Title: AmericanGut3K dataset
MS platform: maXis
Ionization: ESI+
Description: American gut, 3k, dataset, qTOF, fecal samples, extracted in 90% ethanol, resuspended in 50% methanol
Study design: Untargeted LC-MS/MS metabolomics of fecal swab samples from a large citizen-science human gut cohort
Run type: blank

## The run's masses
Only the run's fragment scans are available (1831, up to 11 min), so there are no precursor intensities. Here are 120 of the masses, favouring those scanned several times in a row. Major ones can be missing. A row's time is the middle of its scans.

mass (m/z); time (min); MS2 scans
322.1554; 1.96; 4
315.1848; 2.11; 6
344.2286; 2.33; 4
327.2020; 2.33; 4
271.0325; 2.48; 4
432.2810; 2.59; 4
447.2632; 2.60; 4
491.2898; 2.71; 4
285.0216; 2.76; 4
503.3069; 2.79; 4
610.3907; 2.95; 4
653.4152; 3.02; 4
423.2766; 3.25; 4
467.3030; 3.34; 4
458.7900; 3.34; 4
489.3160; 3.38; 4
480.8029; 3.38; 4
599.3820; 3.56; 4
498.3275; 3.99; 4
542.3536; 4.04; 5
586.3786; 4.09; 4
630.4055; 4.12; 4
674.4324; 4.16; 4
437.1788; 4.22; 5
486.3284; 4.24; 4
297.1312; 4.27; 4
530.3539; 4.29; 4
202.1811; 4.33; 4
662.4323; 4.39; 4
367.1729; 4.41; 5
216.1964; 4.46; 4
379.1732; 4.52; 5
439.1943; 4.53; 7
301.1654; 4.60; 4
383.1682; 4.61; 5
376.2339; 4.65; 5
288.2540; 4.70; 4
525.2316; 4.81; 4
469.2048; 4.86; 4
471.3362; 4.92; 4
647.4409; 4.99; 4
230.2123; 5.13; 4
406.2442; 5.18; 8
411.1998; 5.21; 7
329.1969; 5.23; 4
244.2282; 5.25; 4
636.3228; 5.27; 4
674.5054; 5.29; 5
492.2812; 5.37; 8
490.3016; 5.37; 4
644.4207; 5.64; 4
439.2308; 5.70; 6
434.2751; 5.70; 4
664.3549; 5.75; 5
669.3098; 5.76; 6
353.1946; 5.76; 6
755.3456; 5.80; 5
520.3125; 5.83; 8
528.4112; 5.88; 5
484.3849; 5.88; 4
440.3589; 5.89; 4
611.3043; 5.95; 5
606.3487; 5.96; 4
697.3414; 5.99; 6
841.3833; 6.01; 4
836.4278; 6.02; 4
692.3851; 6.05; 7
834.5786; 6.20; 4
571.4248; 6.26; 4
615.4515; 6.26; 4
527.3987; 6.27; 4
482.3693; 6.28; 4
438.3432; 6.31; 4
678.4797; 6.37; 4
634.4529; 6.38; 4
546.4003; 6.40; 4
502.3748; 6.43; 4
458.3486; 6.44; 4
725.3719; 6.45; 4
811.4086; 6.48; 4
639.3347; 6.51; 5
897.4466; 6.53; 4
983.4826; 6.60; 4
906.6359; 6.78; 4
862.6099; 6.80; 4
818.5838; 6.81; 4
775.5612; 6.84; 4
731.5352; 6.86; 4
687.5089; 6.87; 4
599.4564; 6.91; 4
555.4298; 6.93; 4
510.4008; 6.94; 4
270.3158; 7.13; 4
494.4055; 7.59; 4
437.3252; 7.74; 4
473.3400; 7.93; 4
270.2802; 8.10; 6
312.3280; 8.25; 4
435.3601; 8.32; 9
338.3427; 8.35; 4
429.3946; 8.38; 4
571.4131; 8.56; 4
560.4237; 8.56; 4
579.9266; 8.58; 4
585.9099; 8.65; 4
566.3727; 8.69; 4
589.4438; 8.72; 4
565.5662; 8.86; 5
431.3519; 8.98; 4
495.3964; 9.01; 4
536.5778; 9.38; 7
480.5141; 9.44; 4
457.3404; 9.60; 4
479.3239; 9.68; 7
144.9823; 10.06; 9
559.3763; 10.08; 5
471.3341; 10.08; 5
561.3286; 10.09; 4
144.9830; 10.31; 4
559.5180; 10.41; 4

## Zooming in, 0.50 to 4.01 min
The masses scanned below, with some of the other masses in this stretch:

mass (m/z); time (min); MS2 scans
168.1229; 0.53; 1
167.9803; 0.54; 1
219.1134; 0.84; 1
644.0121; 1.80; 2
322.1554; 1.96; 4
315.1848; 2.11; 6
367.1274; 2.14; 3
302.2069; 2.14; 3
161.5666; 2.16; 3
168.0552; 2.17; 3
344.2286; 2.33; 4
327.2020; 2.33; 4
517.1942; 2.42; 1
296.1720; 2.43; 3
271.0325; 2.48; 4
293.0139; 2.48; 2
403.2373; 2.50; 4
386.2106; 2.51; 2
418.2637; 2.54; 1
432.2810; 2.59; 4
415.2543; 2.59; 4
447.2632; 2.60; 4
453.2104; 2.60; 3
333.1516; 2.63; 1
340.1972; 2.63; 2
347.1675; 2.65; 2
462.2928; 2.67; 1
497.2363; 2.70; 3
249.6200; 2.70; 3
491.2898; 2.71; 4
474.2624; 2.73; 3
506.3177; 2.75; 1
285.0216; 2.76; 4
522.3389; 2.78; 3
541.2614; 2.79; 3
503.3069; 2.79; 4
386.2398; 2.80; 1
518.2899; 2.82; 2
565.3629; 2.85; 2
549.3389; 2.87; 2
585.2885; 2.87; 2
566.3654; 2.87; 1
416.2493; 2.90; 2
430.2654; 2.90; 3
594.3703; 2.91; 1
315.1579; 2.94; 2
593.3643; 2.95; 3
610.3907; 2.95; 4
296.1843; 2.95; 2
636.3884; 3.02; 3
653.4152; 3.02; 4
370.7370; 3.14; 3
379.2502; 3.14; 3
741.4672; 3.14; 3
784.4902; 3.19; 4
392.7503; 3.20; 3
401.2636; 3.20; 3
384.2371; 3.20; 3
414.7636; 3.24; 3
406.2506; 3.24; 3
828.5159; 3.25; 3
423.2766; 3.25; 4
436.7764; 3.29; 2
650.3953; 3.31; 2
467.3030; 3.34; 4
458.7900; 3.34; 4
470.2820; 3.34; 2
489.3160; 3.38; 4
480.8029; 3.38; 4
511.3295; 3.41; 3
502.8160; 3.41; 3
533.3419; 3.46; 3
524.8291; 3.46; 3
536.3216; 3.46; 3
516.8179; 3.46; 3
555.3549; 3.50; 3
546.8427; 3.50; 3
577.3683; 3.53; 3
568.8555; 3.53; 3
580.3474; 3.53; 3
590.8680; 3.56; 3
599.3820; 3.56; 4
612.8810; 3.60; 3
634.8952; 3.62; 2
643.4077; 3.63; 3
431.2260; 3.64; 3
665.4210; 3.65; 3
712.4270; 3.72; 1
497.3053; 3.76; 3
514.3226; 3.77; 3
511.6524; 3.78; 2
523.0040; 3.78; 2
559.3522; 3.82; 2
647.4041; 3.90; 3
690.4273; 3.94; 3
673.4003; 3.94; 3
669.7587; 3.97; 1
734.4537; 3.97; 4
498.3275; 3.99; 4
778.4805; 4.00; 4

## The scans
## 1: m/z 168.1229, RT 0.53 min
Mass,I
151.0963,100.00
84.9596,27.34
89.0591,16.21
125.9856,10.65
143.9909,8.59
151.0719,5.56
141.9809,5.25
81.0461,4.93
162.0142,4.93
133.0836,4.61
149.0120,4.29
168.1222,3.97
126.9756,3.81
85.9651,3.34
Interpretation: Likely Triethylene glycol, OCCOCCOCCO (C6H14O4, [M+NH4]+). This scan alone may not settle the call.
Peak assignments:
m/z 168.1222 C6H18NO4+ precursor
m/z 151.0963 C6H15O4+ (loss of NH3)
m/z 89.0591 C4H9O2+ from *CCOCCO
Ranked candidates for C6H14O4 [M+NH4]+:
Triethylene glycol, OCCOCCOCCO (0.77)
other (0.23)

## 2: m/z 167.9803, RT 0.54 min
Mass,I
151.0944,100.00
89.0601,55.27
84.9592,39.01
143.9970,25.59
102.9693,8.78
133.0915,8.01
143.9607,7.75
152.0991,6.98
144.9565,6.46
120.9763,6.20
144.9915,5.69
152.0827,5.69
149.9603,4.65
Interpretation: Likely inorganic or metal-containing ion. This scan alone may not settle the call.

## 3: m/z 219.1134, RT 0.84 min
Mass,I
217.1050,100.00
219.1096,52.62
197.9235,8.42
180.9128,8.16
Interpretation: Best ion formula, uncertain: C12H15N2O2+. This scan alone may not settle the call.

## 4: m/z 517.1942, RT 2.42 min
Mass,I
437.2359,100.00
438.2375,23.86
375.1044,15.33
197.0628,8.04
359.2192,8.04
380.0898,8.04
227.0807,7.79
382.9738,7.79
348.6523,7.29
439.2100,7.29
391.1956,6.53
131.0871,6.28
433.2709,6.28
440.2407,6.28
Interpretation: Best ion formula, uncertain: C18H38NaO13S+. Another ion of the same compound would help confirm this.
Peak assignments:
m/z 437.2359 C18H38NaO10+ (loss of SO3)
m/z 391.1956 C16H32NaO9+
m/z 197.0628 C10H13O2S+

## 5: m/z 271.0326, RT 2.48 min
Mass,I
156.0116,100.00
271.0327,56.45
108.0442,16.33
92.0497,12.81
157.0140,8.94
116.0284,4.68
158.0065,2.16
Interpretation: [M+H]+ of sulfamethizole (C9H10N4O2S2); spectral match. Cc1nnc(NS(=O)(=O)c2ccc(N)cc2)s1 A positional isomer or stereoisomer could give the same spectrum.
Peak assignments:
m/z 271.0327 C9H11N4O2S2+ precursor
m/z 156.0116 C6H6NO2S+ from *S(=O)(=O)c1ccc(N)cc1
m/z 108.0442 C6H6NO+
m/z 92.0497 C6H6N+ from *c1ccc(N)cc1

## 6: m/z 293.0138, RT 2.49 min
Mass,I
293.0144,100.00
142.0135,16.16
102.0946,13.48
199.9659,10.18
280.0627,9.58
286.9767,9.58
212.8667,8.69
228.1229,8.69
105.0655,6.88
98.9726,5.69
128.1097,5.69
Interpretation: Comes out with scan 5, and together they fit one molecule, C9H10N4O2S2, as [M+H]+ there and [M+Na]+ here. That would make the ion C9H10N4NaO2S2+.

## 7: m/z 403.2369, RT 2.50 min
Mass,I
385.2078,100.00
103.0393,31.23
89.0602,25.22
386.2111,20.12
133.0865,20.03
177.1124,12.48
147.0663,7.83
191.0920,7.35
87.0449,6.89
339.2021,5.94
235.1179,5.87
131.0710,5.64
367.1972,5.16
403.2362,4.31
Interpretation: Reads as magnesium adduct ion (MgC14H36N4O6Na+).

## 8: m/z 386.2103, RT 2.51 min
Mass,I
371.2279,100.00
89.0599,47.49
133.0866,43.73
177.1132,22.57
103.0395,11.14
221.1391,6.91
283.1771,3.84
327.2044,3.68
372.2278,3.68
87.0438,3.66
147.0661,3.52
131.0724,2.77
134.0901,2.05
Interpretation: Reads as magnesium adduct ion (MgC13H34N2O9+). This scan alone may not settle the call.

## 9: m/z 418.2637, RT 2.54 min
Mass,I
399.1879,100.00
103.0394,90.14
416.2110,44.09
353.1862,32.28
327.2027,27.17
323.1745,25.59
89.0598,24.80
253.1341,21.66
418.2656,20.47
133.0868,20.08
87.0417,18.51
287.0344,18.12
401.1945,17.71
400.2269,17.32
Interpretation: Low-mass fragments fit 103.0394 C4H7O3+, 89.0598 C4H9O2+. Often a marker: 89.0598 (polyethylene glycol unit); isomers are possible. No formula scored well. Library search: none.

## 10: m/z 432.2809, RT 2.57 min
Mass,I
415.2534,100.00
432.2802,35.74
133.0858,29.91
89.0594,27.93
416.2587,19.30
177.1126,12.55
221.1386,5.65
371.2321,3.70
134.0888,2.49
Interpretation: Likely Nonaethylene glycol, OCCOCCOCCOCCOCCOCCOCCOCCOCCO (C18H38O10, [M+NH4]+). Likely class: Organooxygen compounds.
Peak assignments:
m/z 432.2802 C18H42NO10+ precursor
m/z 415.2534 C18H39O10+ (loss of NH3)
m/z 221.1386 C10H21O5+ from *CCOCCOCCOCCOCCO
m/z 89.0594 C4H9O2+ from *CCOCCO
Ranked candidates for C18H38O10 [M+NH4]+:
Nonaethylene glycol, OCCOCCOCCOCCOCCOCCOCCOCCOCCO (0.87)
other (0.13)

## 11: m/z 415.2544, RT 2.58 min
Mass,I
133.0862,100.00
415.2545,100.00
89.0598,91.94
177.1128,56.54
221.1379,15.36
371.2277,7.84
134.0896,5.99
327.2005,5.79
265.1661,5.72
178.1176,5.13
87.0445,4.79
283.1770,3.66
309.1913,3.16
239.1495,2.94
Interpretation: Comes out with scan 10, and together they fit one molecule, C18H38O10, as [M+NH4]+ there and [M+H]+ here. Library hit: Nonaethylene glycol; C18H38O10; [M+H]+; OCCOCCOCCOCCOCCOCCOCCOCCOCCO.
Peak assignments:
m/z 415.2545 C18H39O10+ precursor
m/z 371.2277 C16H35O9+ (loss of C2H4O)
m/z 327.2005 C14H31O8+ from *OCCOCCOCCOCCOCCOCCOCCO
m/z 309.1913 C14H29O7+ from *CCOCCOCCOCCOCCOCCOCCO
m/z 239.1495 C10H23O6+ from *OCCOCCOCCOCCOCCO
m/z 221.1379 C10H21O5+ from *CCOCCOCCOCCOCCO
m/z 89.0598 C4H9O2+ from *CCOCCO
m/z 87.0445 C4H7O2+

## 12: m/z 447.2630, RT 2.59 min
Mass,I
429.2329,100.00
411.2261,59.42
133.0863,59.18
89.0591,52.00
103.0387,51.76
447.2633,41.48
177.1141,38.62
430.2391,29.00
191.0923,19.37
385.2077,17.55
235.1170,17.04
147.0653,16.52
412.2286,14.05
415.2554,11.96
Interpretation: Low-mass fragments fit 103.0387 C4H7O3+, 89.0591 C4H9O2+. Often a marker: 89.0591 (polyethylene glycol unit); isomers are possible. No formula scored well. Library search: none.

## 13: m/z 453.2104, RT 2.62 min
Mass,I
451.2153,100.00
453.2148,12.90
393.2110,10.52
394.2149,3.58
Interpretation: Comes out with scan 10, and the two masses fit one molecule, C18H38O10, as [M+NH4]+ there and [M+K]+ here. The ion is then C18H38KO10+.

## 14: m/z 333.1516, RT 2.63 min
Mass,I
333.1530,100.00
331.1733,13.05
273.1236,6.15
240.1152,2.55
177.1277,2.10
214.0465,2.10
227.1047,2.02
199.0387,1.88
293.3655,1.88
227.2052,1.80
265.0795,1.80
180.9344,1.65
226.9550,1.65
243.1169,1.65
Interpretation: The ion is C13H26NaO8+. Another ion of the same compound would help confirm this.

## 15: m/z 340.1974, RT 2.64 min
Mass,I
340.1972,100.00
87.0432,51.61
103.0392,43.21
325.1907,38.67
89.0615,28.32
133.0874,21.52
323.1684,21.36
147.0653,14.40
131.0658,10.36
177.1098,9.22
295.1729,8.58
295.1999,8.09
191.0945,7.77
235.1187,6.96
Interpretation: Best ion formula, uncertain: C14H30NO8+.
Peak assignments:
m/z 340.1972 C14H30NO8+ precursor
m/z 323.1684 C14H27O8+ (loss of NH3)
m/z 295.1729 C13H27O7+ (loss of CH3NO)
m/z 235.1187 C13H17NO3+•
m/z 191.0945 C11H13NO2+•
m/z 147.0653 C6H11O4+
m/z 103.0392 C4H7O3+
m/z 87.0432 C4H7O2+

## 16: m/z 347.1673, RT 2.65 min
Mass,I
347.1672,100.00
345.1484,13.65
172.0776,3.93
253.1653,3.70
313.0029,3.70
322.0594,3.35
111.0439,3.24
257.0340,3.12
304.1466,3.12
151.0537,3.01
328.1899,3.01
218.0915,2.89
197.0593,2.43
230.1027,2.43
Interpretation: Best ion formula, uncertain: C14H28NaO8+. Another ion of the same compound would help confirm this.

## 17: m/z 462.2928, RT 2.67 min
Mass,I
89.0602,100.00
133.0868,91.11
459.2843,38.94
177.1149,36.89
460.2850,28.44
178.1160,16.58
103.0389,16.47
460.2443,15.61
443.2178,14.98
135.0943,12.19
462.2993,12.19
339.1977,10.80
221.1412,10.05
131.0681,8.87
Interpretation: Best ion formula, uncertain: C19H44NO11+. This scan alone may not settle the call.

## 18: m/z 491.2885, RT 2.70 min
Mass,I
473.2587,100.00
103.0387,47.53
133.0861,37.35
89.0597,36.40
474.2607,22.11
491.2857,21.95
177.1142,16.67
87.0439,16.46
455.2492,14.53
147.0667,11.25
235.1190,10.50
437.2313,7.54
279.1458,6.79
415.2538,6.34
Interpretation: Best ion formula, uncertain: C28H44O5P+. This spectrum alone may not be enough to confirm it.

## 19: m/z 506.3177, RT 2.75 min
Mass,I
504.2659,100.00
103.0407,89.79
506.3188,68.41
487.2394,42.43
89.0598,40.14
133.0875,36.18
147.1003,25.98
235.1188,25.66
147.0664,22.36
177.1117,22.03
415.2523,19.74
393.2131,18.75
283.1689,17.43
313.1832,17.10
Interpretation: The ion is C21H48NO12+. This scan alone may not settle the call.

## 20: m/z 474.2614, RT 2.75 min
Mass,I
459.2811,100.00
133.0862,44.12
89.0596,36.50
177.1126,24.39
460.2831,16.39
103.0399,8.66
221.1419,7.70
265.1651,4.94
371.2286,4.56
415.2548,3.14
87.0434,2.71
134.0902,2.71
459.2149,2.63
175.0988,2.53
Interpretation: Low-mass fragments fit 89.0596 C4H9O2+. Often a marker: 89.0596 (polyethylene glycol unit); isomers are possible. No formula scored well. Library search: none.

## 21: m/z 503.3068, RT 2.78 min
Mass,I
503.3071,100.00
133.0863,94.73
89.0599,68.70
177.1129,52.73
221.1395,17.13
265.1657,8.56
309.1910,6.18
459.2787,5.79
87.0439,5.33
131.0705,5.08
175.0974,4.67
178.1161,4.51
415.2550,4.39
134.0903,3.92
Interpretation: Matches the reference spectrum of undecaethylene glycol. Formula C22H46O12, ion [M+H]+, structure OCCOCCOCCOCCOCCOCCOCCOCCOCCOCCOCCO.
Peak assignments:
m/z 503.3071 C22H47O12+ precursor
m/z 265.1657 C12H25O6+ from *CCOCCOCCOCCOCCOCCO
m/z 131.0705 C6H11O3+
m/z 89.0599 C4H9O2+ from *CCOCCO
m/z 87.0439 C4H7O2+

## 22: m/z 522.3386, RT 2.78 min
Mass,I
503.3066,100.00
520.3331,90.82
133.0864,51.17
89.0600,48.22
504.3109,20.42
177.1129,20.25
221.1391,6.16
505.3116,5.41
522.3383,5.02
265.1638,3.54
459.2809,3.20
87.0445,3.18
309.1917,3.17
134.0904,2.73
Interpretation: Low-mass fragments fit 89.0600 C4H9O2+. Often a marker: 89.0600 (polyethylene glycol unit); isomers are possible. No formula scored well. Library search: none.

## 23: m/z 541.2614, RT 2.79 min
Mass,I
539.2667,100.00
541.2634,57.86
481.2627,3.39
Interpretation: Comes out with scan 21, and together they fit one molecule, C22H46O12, as [M+H]+ there and [M+K]+ here. That would make the ion C22H46KO12+.

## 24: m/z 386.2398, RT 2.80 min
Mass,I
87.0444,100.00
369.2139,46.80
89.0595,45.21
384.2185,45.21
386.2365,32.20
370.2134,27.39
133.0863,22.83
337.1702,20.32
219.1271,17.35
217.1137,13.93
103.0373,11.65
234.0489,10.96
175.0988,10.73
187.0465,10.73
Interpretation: The ion is C16H36NO9+. This scan alone may not settle the call.

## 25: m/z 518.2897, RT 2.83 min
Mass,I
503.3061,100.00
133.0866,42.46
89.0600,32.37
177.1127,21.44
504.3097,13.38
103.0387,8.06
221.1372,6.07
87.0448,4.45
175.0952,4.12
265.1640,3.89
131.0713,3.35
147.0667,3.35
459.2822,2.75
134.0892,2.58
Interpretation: Low-mass fragments fit 103.0387 C4H7O3+, 89.0600 C4H9O2+. Often a marker: 89.0600 (polyethylene glycol unit); isomers are possible. No formula scored well. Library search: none.

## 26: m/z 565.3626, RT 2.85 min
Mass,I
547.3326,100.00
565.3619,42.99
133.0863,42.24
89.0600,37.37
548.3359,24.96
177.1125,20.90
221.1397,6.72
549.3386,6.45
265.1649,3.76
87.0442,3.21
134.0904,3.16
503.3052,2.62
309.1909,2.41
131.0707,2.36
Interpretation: Low-mass fragments fit 89.0600 C4H9O2+. Often a marker: 89.0600 (polyethylene glycol unit); isomers are possible. No formula scored well. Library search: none.

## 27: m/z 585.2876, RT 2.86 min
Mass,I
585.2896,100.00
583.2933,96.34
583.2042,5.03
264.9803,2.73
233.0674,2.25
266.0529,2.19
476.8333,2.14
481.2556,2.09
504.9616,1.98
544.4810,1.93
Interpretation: Best ion formula, uncertain: C24H50KO13+. This scan alone may not settle the call.

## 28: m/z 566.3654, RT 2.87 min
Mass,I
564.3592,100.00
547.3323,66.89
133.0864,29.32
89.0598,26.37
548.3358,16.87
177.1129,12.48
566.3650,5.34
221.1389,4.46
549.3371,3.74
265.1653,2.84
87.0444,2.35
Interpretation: Low-mass fragments fit 89.0598 C4H9O2+. Often a marker: 89.0598 (polyethylene glycol unit); isomers are possible. No formula scored well. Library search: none.

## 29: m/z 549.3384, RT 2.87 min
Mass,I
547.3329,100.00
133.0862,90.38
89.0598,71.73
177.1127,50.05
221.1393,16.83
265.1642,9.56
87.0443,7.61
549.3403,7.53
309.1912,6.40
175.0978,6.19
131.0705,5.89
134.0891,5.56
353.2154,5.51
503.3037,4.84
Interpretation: Low-mass fragments fit 131.0705 C6H11O3+, 89.0598 C4H9O2+, 87.0443 C4H7O2+. Often a marker: 89.0598 (polyethylene glycol unit); isomers are possible. No formula scored well. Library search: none.

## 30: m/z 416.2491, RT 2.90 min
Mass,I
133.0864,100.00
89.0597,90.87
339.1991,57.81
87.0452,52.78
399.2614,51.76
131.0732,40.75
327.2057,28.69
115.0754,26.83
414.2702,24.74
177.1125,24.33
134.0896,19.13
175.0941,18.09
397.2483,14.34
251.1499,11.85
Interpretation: Best ion formula, uncertain: C17H38NO10+. Another ion of the same compound would help confirm this.
Peak assignments:
m/z 339.1991 C15H31O8+ (loss of C2H7NO2)
m/z 251.1499 C11H23O6+
m/z 115.0754 C6H11O2+
m/z 89.0597 C4H9O2+

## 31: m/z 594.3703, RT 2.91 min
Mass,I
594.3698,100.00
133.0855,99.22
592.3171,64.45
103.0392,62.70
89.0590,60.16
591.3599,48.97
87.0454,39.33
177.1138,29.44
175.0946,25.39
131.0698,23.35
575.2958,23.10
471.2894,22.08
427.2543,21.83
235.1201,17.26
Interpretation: The ion is C25H56NO14+.

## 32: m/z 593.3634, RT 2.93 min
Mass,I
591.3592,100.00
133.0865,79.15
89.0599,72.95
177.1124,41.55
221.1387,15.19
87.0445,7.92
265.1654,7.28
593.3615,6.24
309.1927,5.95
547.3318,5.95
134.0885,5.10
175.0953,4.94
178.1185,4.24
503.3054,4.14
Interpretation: Low-mass fragments fit 89.0599 C4H9O2+, 87.0445 C4H7O2+. Often a marker: 89.0599 (polyethylene glycol unit); isomers are possible. No formula scored well. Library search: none.

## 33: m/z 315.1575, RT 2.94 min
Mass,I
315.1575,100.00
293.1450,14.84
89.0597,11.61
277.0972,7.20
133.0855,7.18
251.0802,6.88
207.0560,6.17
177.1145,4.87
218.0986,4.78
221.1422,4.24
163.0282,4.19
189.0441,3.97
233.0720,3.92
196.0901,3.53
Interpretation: Best ion formula, uncertain: C19H23O4+. This scan alone may not settle the call.

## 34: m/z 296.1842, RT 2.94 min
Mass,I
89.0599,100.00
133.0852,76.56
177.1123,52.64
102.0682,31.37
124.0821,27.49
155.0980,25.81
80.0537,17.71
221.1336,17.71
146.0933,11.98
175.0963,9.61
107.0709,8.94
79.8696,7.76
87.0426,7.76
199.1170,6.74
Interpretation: Best ion formula, uncertain: C16H26NO4+. This scan alone may not settle the call.
Peak assignments:
m/z 175.0963 C8H15O4+
m/z 107.0709 C4H11O3+

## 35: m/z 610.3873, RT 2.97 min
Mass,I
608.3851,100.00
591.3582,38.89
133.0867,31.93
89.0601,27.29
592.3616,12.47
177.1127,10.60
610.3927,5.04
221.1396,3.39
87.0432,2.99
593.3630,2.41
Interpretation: Low-mass fragments fit 89.0601 C4H9O2+. Often a marker: 89.0601 (polyethylene glycol unit); isomers are possible. No formula scored well. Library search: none.

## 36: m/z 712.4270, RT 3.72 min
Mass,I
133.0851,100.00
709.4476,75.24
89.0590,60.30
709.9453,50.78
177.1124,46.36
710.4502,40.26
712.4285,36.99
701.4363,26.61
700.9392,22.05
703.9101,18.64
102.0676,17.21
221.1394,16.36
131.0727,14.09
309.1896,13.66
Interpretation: Low-mass fragments fit 89.0590 C4H9O2+. Often a marker: 89.0590 (polyethylene glycol unit); isomers are possible. No formula scored well. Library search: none.

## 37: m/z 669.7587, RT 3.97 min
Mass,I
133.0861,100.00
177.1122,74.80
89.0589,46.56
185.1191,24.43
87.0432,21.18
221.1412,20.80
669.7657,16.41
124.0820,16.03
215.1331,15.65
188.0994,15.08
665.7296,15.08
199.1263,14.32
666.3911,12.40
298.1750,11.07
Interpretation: Low-mass fragments fit 89.0589 C4H9O2+, 87.0432 C4H7O2+. Often a marker: 89.0589 (polyethylene glycol unit); isomers are possible. No formula scored well. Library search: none.

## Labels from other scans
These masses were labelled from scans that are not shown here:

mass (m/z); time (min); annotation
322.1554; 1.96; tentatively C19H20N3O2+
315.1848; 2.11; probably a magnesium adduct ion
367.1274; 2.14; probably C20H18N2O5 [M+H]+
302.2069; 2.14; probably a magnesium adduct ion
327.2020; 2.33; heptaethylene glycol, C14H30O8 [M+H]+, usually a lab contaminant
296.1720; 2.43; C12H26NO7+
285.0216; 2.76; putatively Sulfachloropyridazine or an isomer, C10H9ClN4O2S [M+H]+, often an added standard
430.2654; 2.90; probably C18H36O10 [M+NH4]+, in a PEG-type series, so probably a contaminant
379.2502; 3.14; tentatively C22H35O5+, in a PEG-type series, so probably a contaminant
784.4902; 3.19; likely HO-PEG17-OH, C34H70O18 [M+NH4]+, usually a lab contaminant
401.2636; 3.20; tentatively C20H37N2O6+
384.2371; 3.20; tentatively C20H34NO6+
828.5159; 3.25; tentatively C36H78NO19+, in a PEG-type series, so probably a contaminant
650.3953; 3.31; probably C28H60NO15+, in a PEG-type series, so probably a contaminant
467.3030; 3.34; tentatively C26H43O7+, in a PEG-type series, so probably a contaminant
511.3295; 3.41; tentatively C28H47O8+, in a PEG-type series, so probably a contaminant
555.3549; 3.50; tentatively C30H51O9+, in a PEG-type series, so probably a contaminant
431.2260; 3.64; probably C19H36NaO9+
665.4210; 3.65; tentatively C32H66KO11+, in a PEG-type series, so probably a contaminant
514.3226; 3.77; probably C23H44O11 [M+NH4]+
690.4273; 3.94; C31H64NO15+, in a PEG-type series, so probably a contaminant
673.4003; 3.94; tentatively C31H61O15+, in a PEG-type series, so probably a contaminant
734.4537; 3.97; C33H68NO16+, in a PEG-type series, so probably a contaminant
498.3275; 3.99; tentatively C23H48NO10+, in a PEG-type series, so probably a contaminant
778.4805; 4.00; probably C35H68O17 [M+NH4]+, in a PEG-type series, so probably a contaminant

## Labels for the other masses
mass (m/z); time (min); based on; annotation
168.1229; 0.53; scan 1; likely Triethylene glycol, C6H14O4 [M+NH4]+, usually a lab contaminant
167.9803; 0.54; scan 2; probably an inorganic or metal-containing ion
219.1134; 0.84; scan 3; tentatively C12H15N2O2+
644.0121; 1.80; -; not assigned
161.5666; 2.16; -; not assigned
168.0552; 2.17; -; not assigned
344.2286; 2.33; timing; probably [M+NH4]+ of the molecule that gives 327.2020 (heptaethylene glycol), usually a lab contaminant
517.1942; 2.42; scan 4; tentatively C18H38NaO13S+
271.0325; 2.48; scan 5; putatively sulfamethizole, C9H10N4O2S2 [M+H]+, often an added standard
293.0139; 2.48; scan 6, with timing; probably [M+Na]+ of the molecule that gives 271.0325 (putatively sulfamethizole), often an added standard
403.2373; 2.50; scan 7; probably a magnesium adduct ion
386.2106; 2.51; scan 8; probably a magnesium adduct ion
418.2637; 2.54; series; probably an ethoxylated polymer, one of a series 44.026 Da apart in neutral mass
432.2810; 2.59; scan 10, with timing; probably [M+NH4]+ of the molecule that gives 415.2543 (putatively Nonaethylene glycol), usually a lab contaminant
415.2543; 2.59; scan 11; putatively Nonaethylene glycol, C18H38O10 [M+H]+, usually a lab contaminant
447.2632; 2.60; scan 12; not assigned
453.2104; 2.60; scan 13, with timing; probably [M+K]+ of the molecule that gives 415.2543 (putatively Nonaethylene glycol), usually a lab contaminant
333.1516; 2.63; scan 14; probably C13H26NaO8+
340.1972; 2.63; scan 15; tentatively C14H30NO8+
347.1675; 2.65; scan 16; tentatively C14H28NaO8+
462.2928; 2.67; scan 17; tentatively C19H44NO11+, in a PEG-type series, so probably a contaminant
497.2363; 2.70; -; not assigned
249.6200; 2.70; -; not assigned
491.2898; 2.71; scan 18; tentatively C28H44O5P+
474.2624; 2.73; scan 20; not assigned
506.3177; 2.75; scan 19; probably C21H48NO12+, in a PEG-type series, so probably a contaminant
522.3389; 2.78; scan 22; not assigned
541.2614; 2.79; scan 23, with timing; probably [M+K]+ of the molecule that gives 503.3069 (putatively undecaethylene glycol), usually a lab contaminant
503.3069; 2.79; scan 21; putatively undecaethylene glycol, C22H46O12 [M+H]+, usually a lab contaminant
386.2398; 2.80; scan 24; probably C16H36NO9+, in a PEG-type series, so probably a contaminant
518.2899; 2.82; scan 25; not assigned
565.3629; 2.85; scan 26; not assigned
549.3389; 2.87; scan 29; not assigned
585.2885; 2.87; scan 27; tentatively C24H50KO13+
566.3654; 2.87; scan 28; not assigned
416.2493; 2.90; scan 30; tentatively C17H38NO10+
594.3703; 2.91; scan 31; probably C25H56NO14+, in a PEG-type series, so probably a contaminant
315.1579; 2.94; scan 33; tentatively C19H23O4+
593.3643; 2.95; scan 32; not assigned
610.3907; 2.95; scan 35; not assigned
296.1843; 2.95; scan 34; tentatively C16H26NO4+
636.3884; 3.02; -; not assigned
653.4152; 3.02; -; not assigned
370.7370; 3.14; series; probably an ethoxylated polymer, one of a series 44.026 Da apart in neutral mass
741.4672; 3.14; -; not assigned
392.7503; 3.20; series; probably an ethoxylated polymer, one of a series 44.026 Da apart in neutral mass
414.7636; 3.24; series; probably an ethoxylated polymer, one of a series 44.026 Da apart in neutral mass
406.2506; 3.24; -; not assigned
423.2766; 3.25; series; probably an ethoxylated polymer, one of a series 44.026 Da apart in neutral mass
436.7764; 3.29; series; probably an ethoxylated polymer, one of a series 44.026 Da apart in neutral mass
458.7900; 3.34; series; probably an ethoxylated polymer, one of a series 44.026 Da apart in neutral mass
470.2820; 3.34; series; probably an ethoxylated polymer, one of a series 44.026 Da apart in neutral mass
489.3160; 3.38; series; probably an ethoxylated polymer, one of a series 44.026 Da apart in neutral mass
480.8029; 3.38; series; probably an ethoxylated polymer, one of a series 44.026 Da apart in neutral mass
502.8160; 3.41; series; probably an ethoxylated polymer, one of a series 44.026 Da apart in neutral mass
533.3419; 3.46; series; probably an ethoxylated polymer, one of a series 44.026 Da apart in neutral mass
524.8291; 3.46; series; probably an ethoxylated polymer, one of a series 44.026 Da apart in neutral mass
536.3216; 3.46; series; probably an ethoxylated polymer, one of a series 44.026 Da apart in neutral mass
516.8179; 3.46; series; probably an ethoxylated polymer, one of a series 44.026 Da apart in neutral mass
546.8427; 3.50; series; probably an ethoxylated polymer, one of a series 44.026 Da apart in neutral mass
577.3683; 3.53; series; probably an ethoxylated polymer, one of a series 44.026 Da apart in neutral mass
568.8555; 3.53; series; probably an ethoxylated polymer, one of a series 44.026 Da apart in neutral mass
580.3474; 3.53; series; probably an ethoxylated polymer, one of a series 44.026 Da apart in neutral mass
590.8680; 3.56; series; probably an ethoxylated polymer, one of a series 44.026 Da apart in neutral mass
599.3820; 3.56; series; probably an ethoxylated polymer, one of a series 44.026 Da apart in neutral mass
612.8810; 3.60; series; probably an ethoxylated polymer, one of a series 44.026 Da apart in neutral mass
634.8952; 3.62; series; probably an ethoxylated polymer, one of a series 44.026 Da apart in neutral mass
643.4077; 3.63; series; probably an ethoxylated polymer, one of a series 44.026 Da apart in neutral mass
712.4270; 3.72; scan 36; not assigned
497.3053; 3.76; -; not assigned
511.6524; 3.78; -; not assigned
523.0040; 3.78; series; probably an ethoxylated polymer, one of a series 44.026 Da apart in neutral mass
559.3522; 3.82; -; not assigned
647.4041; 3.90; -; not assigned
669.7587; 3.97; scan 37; not assigned

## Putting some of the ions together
- At 2.33 min, 2 masses probably come from one molecule, heptaethylene glycol (C14H30O8), usually a lab contaminant: 327.2020 [M+H]+ and 344.2286 [M+NH4]+.
- At 2.48 min, 2 masses probably come from one molecule, putatively sulfamethizole (C9H10N4O2S2), often an added standard: 271.0325 [M+H]+ and 293.0139 [M+Na]+.
- At 2.59 min, 3 masses probably come from one molecule, putatively Nonaethylene glycol (C18H38O10), usually a lab contaminant: 415.2543 [M+H]+, 432.2810 [M+NH4]+ and 453.2104 [M+K]+.
- At 2.79 min, 2 masses probably come from one molecule, putatively undecaethylene glycol (C22H46O12), usually a lab contaminant: 503.3069 [M+H]+ and 541.2614 [M+K]+.